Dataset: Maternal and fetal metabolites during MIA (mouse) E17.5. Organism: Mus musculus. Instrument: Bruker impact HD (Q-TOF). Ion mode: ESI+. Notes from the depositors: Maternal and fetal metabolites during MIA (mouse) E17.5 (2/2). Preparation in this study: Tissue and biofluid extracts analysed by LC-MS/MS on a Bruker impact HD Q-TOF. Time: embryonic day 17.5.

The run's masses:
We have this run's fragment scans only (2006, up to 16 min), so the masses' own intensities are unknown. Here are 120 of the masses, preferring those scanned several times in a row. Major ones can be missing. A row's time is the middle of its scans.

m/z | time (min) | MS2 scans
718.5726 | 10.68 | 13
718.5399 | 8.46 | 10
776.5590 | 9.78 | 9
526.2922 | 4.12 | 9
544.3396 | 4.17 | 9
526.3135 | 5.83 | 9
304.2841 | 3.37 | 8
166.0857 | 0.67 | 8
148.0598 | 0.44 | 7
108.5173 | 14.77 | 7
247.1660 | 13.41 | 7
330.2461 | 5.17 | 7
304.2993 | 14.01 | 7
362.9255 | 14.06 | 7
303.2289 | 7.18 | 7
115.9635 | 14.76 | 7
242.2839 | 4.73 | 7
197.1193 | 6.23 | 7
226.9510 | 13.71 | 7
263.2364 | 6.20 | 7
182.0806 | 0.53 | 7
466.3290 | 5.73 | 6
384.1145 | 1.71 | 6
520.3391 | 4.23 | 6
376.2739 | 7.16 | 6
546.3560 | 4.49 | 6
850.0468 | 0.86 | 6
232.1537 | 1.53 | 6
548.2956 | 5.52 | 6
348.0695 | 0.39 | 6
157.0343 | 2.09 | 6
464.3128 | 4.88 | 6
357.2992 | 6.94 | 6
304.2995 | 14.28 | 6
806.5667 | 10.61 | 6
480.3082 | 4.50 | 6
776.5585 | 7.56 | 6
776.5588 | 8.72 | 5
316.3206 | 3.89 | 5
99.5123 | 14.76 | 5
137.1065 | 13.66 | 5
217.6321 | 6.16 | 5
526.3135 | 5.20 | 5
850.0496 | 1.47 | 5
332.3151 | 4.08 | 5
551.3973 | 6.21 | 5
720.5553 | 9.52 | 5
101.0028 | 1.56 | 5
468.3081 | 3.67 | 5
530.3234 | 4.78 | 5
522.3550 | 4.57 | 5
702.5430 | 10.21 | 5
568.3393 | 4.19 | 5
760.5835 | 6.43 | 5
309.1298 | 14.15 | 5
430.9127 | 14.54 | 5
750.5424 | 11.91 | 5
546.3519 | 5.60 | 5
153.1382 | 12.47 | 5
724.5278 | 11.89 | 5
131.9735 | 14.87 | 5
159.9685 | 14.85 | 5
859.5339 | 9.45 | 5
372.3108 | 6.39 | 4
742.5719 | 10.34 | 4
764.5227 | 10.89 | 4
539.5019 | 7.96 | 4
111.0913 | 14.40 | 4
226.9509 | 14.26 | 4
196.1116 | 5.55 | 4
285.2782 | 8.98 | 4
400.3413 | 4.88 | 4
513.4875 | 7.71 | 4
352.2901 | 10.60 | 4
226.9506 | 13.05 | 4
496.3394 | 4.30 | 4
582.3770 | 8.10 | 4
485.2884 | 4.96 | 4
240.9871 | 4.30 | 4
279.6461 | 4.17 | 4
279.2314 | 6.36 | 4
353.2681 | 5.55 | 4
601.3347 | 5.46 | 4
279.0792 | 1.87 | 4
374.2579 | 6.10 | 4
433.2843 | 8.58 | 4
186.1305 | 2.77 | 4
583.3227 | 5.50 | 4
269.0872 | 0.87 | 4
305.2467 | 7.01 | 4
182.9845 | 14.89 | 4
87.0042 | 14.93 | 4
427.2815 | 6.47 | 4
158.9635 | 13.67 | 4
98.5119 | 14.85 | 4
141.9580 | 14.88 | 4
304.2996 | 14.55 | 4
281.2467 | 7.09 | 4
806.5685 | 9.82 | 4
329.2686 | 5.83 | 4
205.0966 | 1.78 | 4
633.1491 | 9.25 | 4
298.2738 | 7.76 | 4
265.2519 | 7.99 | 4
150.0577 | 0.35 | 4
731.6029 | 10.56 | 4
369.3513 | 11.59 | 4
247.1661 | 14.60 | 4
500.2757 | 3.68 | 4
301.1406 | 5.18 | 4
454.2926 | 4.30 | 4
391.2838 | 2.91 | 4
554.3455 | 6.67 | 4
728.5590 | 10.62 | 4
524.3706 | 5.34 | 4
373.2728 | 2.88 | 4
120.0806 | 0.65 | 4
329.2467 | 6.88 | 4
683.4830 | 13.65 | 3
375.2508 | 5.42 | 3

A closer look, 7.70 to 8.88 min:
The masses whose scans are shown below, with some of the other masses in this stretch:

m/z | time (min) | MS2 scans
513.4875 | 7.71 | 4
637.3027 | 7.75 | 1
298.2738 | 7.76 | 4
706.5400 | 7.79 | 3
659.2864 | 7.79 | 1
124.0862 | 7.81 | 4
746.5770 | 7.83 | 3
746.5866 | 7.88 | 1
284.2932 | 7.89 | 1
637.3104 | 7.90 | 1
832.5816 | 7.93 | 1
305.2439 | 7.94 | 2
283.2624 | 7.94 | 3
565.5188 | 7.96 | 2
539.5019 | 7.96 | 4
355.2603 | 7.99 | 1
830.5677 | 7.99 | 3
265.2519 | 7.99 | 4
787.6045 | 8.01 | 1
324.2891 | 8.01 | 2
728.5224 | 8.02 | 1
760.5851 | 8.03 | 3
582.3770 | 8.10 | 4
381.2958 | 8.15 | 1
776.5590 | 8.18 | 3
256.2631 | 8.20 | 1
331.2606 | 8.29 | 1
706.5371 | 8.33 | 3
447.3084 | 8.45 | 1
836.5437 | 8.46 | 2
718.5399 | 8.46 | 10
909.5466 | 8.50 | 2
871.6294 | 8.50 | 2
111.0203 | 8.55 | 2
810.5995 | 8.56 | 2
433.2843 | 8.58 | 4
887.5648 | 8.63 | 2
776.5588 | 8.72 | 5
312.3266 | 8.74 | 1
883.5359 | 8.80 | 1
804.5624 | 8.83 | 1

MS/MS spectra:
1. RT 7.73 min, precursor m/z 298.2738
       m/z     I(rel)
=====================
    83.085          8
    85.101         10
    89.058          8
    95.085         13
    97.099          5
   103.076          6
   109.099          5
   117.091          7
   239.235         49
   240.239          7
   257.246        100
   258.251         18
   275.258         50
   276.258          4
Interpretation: Ion formula C18H36NO2+; adduct and structure open. Estimated probability 0.95.
Peaks:
  83.085 = C6H11+
  85.101 = C6H13+
  95.085 = C7H11+
  117.091 = C6H13O2+
  239.235 = C16H31O+ loss of C2H5NO
  257.246 = C16H33O2+ loss of C2H3N

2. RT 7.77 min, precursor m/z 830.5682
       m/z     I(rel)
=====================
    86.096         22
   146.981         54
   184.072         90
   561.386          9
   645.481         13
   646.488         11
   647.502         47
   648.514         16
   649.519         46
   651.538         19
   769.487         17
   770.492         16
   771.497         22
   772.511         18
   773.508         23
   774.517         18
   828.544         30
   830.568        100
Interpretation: A weak lead: PC 40:8, C48H80NO8P, [M+H]+. Estimated probability 0.58.
Peaks:
  86.096 = C5H12N+
  184.072 = C5H15NO4P+
  771.497 = C45H72O8P+ loss of C3H9N
  773.508 = C45H74O8P+ loss of C3H7N
  830.568 = precursor

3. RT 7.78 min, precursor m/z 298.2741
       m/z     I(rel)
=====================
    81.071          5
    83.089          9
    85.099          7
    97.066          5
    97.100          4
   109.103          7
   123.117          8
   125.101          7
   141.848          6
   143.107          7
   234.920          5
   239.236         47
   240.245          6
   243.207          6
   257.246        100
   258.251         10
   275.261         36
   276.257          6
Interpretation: Low-mass fragments fit 143.107 C8H15O2+, 123.117 C9H15+. No confident formula. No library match.

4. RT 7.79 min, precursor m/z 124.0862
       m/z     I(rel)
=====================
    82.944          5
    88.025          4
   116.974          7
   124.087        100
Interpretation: Ion formula C6H10N3+; adduct and structure open. A better scan would help confirm this.

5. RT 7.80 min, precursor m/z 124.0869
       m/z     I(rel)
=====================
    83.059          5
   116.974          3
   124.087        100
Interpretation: Tentative composition C6H10N3+. Estimated probability 0.56.
Peaks:
  83.059 = C4H7N2+ loss of C2H3N
  124.087 = precursor

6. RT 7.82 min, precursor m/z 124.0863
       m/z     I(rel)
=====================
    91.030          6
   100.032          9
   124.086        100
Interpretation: Ion formula C6H10N3+; adduct and structure open. A better scan would help confirm this.

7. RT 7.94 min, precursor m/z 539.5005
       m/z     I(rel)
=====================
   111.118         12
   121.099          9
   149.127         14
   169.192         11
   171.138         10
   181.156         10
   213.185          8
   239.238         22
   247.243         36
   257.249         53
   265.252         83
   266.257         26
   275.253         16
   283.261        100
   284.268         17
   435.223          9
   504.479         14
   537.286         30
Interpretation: Ion formula C34H67O4+; adduct and structure open. A better scan would help confirm this.

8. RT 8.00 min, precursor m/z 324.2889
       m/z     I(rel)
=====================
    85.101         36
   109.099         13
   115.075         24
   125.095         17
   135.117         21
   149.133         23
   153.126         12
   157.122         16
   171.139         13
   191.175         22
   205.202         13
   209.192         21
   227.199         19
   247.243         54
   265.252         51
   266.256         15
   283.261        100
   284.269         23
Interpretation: Ion formula C20H38NO2+; adduct and structure open. A better scan would help confirm this. Estimated probability 0.94.
Peaks:
  85.101 = C6H13+
  115.075 = C6H11O2+
  135.117 = C10H15+
  157.122 = C9H17O2+
  227.199 = C14H27O2+ loss of C6H11N
  265.252 = C18H33O+ loss of C2H5NO
  283.261 = C18H35O2+ loss of C2H3N

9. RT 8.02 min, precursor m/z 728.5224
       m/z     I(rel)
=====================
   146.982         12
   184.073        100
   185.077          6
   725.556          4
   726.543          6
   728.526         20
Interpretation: Likely formula C40H74NO8P ([M+H]+, ion C40H75NO8P+). Estimated probability 0.89. Likely class: Glycerophospholipids.
Peaks:
  184.073 = C5H15NO4P+
  728.526 = precursor

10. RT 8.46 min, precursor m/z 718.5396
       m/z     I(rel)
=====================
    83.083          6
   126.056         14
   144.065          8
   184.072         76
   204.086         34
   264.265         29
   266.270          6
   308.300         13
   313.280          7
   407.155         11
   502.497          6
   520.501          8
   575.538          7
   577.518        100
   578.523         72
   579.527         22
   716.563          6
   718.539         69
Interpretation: Ion formula C39H77NO8P+; adduct and structure open. Estimated probability 0.99. Likely class: Glycerophospholipids.
Peaks:
  144.065 = C6H10NO3+
  184.072 = C5H15NO4P+
  204.086 = C8H14NO5+
  502.497 = C34H64NO+
  575.538 = C38H71O3+
  577.518 = C37H69O4+
  578.523 = C33H73NO4P+
  718.539 = precursor

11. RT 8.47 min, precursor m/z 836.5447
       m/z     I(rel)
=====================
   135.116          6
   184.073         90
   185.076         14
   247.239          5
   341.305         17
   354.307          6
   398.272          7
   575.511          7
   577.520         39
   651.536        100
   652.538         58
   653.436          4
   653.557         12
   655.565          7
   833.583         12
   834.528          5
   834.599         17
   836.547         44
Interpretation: [M+H]+ of PS 40:6, C46H78NO10P (rule-based lipid annotation).
Peaks:
  135.116 = C10H15+
  341.305 = C21H41O3+
  575.511 = C34H72O4P+
  655.565 = C43H75O4+
  836.547 = precursor

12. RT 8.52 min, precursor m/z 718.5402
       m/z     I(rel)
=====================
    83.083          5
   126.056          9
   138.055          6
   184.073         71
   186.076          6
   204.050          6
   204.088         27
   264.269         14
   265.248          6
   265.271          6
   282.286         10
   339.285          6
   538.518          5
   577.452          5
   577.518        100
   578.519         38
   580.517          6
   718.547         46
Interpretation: Ion formula C39H77NO8P+; adduct and structure open. Estimated probability 0.96.
Peaks:
  138.055 = C7H8NO2+
  184.073 = C5H15NO4P+
  538.518 = C34H68NO3+
  577.518 = C37H69O4+

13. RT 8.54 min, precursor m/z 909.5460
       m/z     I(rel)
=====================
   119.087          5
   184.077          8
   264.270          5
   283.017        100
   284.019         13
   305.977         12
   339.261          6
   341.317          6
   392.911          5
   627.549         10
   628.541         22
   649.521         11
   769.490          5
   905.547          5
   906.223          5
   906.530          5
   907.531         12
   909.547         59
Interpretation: Likely formula C47H83O13P ([M+Na]+, ion C47H83NaO13P+). Estimated probability 0.74.
Peaks:
  283.017 = C6H13NaO9P+
  649.521 = C36H73O9+
  909.547 = precursor

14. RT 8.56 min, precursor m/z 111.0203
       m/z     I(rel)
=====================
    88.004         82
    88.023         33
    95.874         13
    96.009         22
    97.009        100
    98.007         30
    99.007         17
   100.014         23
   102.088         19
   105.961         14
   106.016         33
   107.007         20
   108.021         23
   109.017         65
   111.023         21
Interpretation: Low-mass fragments fit 96.009 C4H2NO2+. No confident formula. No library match.

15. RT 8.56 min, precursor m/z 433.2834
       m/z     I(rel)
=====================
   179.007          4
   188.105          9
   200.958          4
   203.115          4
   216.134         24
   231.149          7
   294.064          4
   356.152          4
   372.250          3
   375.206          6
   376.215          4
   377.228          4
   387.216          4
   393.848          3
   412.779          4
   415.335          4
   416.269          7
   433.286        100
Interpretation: Tentative composition C28H37N2O2+.

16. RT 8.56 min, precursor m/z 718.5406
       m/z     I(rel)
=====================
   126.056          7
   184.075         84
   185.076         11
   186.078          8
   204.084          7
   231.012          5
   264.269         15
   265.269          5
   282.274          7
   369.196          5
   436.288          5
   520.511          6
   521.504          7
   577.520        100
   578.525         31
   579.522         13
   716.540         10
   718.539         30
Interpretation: Ion formula C39H77NO8P+; adduct and structure open. Estimated probability 1.00.
Peaks:
  184.075 = C12H10NO+
  264.269 = C18H34N+
  521.504 = C38H65+
  577.520 = C37H69O4+
  718.539 = precursor

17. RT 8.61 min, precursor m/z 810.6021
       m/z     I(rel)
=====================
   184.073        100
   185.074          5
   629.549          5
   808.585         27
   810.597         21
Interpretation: Level 3: PC 38:4 | C46H84NO8P | [M+H]+. Sum composition; the individual chains are not resolved.
Peaks:
  184.073 = C5H15NO4P+
  629.549 = C41H73O4+
  810.597 = precursor

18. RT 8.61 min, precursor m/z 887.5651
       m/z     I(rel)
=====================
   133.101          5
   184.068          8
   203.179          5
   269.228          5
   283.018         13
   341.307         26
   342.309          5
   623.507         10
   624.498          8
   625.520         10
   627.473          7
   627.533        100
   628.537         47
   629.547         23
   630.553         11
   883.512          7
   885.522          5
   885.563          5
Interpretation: Likely formula C47H83O13P ([M+H]+, ion C47H84O13P+). Estimated probability 0.94.
Peaks:
  133.101 = C10H13+
  203.179 = C15H23+
  623.507 = C34H71O9+
  625.520 = C41H69O4+
  627.473 = C36H68O6P+
  627.533 = C41H71O4+
  629.547 = C41H73O4+

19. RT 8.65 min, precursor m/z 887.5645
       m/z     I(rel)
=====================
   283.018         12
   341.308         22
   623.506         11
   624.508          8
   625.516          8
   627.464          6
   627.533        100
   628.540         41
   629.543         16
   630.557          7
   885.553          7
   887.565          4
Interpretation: Likely formula C47H83O13P ([M+H]+, ion C47H84O13P+). Estimated probability 0.92.
Peaks:
  623.506 = C34H71O9+
  627.533 = C41H71O4+
  628.540 = C41H72O4+•
  887.565 = precursor

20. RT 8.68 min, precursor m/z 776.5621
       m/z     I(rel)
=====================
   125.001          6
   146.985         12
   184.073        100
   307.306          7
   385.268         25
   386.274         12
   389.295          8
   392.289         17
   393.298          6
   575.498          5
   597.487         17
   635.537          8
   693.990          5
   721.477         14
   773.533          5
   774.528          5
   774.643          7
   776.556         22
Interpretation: Ion formula C45H79NO7P+; adduct and structure open. Estimated probability 0.94. Likely class: Glycerophospholipids.
Peaks:
  146.985 = C4H4O4P+
  184.073 = C5H15NO4P+
  385.268 = C18H42O6P+
  392.289 = C20H43NO4P+
  393.298 = C24H41O4+
  575.498 = C37H67O4+
  635.537 = C43H71O3+
  776.556 = precursor

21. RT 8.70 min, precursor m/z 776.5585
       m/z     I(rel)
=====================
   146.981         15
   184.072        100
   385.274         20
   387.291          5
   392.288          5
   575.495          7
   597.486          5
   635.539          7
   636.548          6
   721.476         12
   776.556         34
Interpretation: Ion formula C45H79NO7P+; adduct and structure open. Estimated probability 0.94.
Peaks:
  184.072 = C5H15NO4P+
  385.274 = C25H37O3+
  635.539 = C43H71O3+
  636.548 = C39H75NO3P+
  776.556 = precursor

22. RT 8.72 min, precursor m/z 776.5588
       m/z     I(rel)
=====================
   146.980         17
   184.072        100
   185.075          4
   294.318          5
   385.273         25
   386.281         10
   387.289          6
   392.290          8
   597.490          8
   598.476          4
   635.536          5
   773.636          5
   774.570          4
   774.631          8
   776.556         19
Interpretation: Ion formula C45H79NO7P+; adduct and structure open. Estimated probability 0.94.
Peaks:
  184.072 = C5H15NO4P+
  385.273 = C25H37O3+
  387.289 = C25H39O3+
  392.290 = C20H43NO4P+
  776.556 = precursor

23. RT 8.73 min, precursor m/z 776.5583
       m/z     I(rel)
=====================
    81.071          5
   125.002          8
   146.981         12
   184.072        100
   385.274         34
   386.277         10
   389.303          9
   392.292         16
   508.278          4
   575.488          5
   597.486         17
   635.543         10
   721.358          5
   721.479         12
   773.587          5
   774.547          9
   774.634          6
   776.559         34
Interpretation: Ion formula C45H79NO7P+; adduct and structure open. Estimated probability 0.96.
Peaks:
  184.072 = C5H15NO4P+
  385.274 = C25H37O3+
  389.303 = C25H41O3+
  508.278 = C27H43NO6P+
  776.559 = precursor

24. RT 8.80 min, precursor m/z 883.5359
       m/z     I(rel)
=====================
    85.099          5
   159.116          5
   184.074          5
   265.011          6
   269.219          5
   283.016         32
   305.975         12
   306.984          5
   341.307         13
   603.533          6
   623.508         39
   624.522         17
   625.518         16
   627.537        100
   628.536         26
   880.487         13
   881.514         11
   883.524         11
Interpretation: Tentative composition C55H71N4O6+. This spectrum alone may not be enough to confirm it.

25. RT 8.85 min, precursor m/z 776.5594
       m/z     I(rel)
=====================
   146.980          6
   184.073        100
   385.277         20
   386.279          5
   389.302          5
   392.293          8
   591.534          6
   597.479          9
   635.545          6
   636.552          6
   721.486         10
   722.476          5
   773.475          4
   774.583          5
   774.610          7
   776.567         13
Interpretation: Ion formula C45H79NO7P+; adduct and structure open. Estimated probability 0.90.
Peaks:
  184.073 = C5H15NO4P+
  385.277 = C28H35N+•
  389.302 = C25H41O3+
  591.534 = C38H71O4+

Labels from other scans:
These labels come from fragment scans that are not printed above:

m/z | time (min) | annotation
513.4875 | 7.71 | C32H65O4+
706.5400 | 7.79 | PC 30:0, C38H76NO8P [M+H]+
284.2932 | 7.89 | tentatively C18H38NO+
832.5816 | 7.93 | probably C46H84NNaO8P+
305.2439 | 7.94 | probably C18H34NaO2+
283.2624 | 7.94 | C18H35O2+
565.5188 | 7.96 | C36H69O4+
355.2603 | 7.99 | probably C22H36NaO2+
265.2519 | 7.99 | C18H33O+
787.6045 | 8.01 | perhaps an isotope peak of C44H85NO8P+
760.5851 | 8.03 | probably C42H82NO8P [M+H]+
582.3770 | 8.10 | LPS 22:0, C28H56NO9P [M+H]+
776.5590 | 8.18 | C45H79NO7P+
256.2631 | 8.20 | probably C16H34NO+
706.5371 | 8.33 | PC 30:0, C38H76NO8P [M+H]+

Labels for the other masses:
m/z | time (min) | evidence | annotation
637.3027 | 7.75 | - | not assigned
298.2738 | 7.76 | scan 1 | C18H36NO2+
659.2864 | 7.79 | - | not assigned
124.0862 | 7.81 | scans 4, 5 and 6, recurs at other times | probably C6H10N3+ (perhaps background, or a peak's tail)
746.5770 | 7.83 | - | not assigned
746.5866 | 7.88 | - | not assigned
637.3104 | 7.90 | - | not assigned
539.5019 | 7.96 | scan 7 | probably C34H67O4+
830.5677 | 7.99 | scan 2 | tentatively PC 40:8, C48H80NO8P [M+H]+
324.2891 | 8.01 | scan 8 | probably C20H38NO2+
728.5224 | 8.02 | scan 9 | probably C40H74NO8P [M+H]+
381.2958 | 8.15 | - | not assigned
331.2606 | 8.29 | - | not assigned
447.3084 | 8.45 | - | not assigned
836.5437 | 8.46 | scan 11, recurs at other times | PS 40:6, C46H78NO10P [M+H]+ (perhaps background, or a peak's tail)
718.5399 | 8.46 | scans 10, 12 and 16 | C39H77NO8P+
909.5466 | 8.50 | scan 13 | probably C47H83O13P [M+Na]+
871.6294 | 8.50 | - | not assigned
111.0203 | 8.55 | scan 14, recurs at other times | not assigned (perhaps background, or a peak's tail)
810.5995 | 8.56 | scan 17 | PC 38:4, C46H84NO8P [M+H]+
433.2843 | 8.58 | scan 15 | tentatively C28H37N2O2+
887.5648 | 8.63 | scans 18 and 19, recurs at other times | probably C47H83O13P [M+H]+ (perhaps background, or a peak's tail)
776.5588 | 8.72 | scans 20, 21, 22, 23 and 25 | C45H79NO7P+
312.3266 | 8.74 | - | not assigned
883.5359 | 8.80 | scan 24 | tentatively C55H71N4O6+
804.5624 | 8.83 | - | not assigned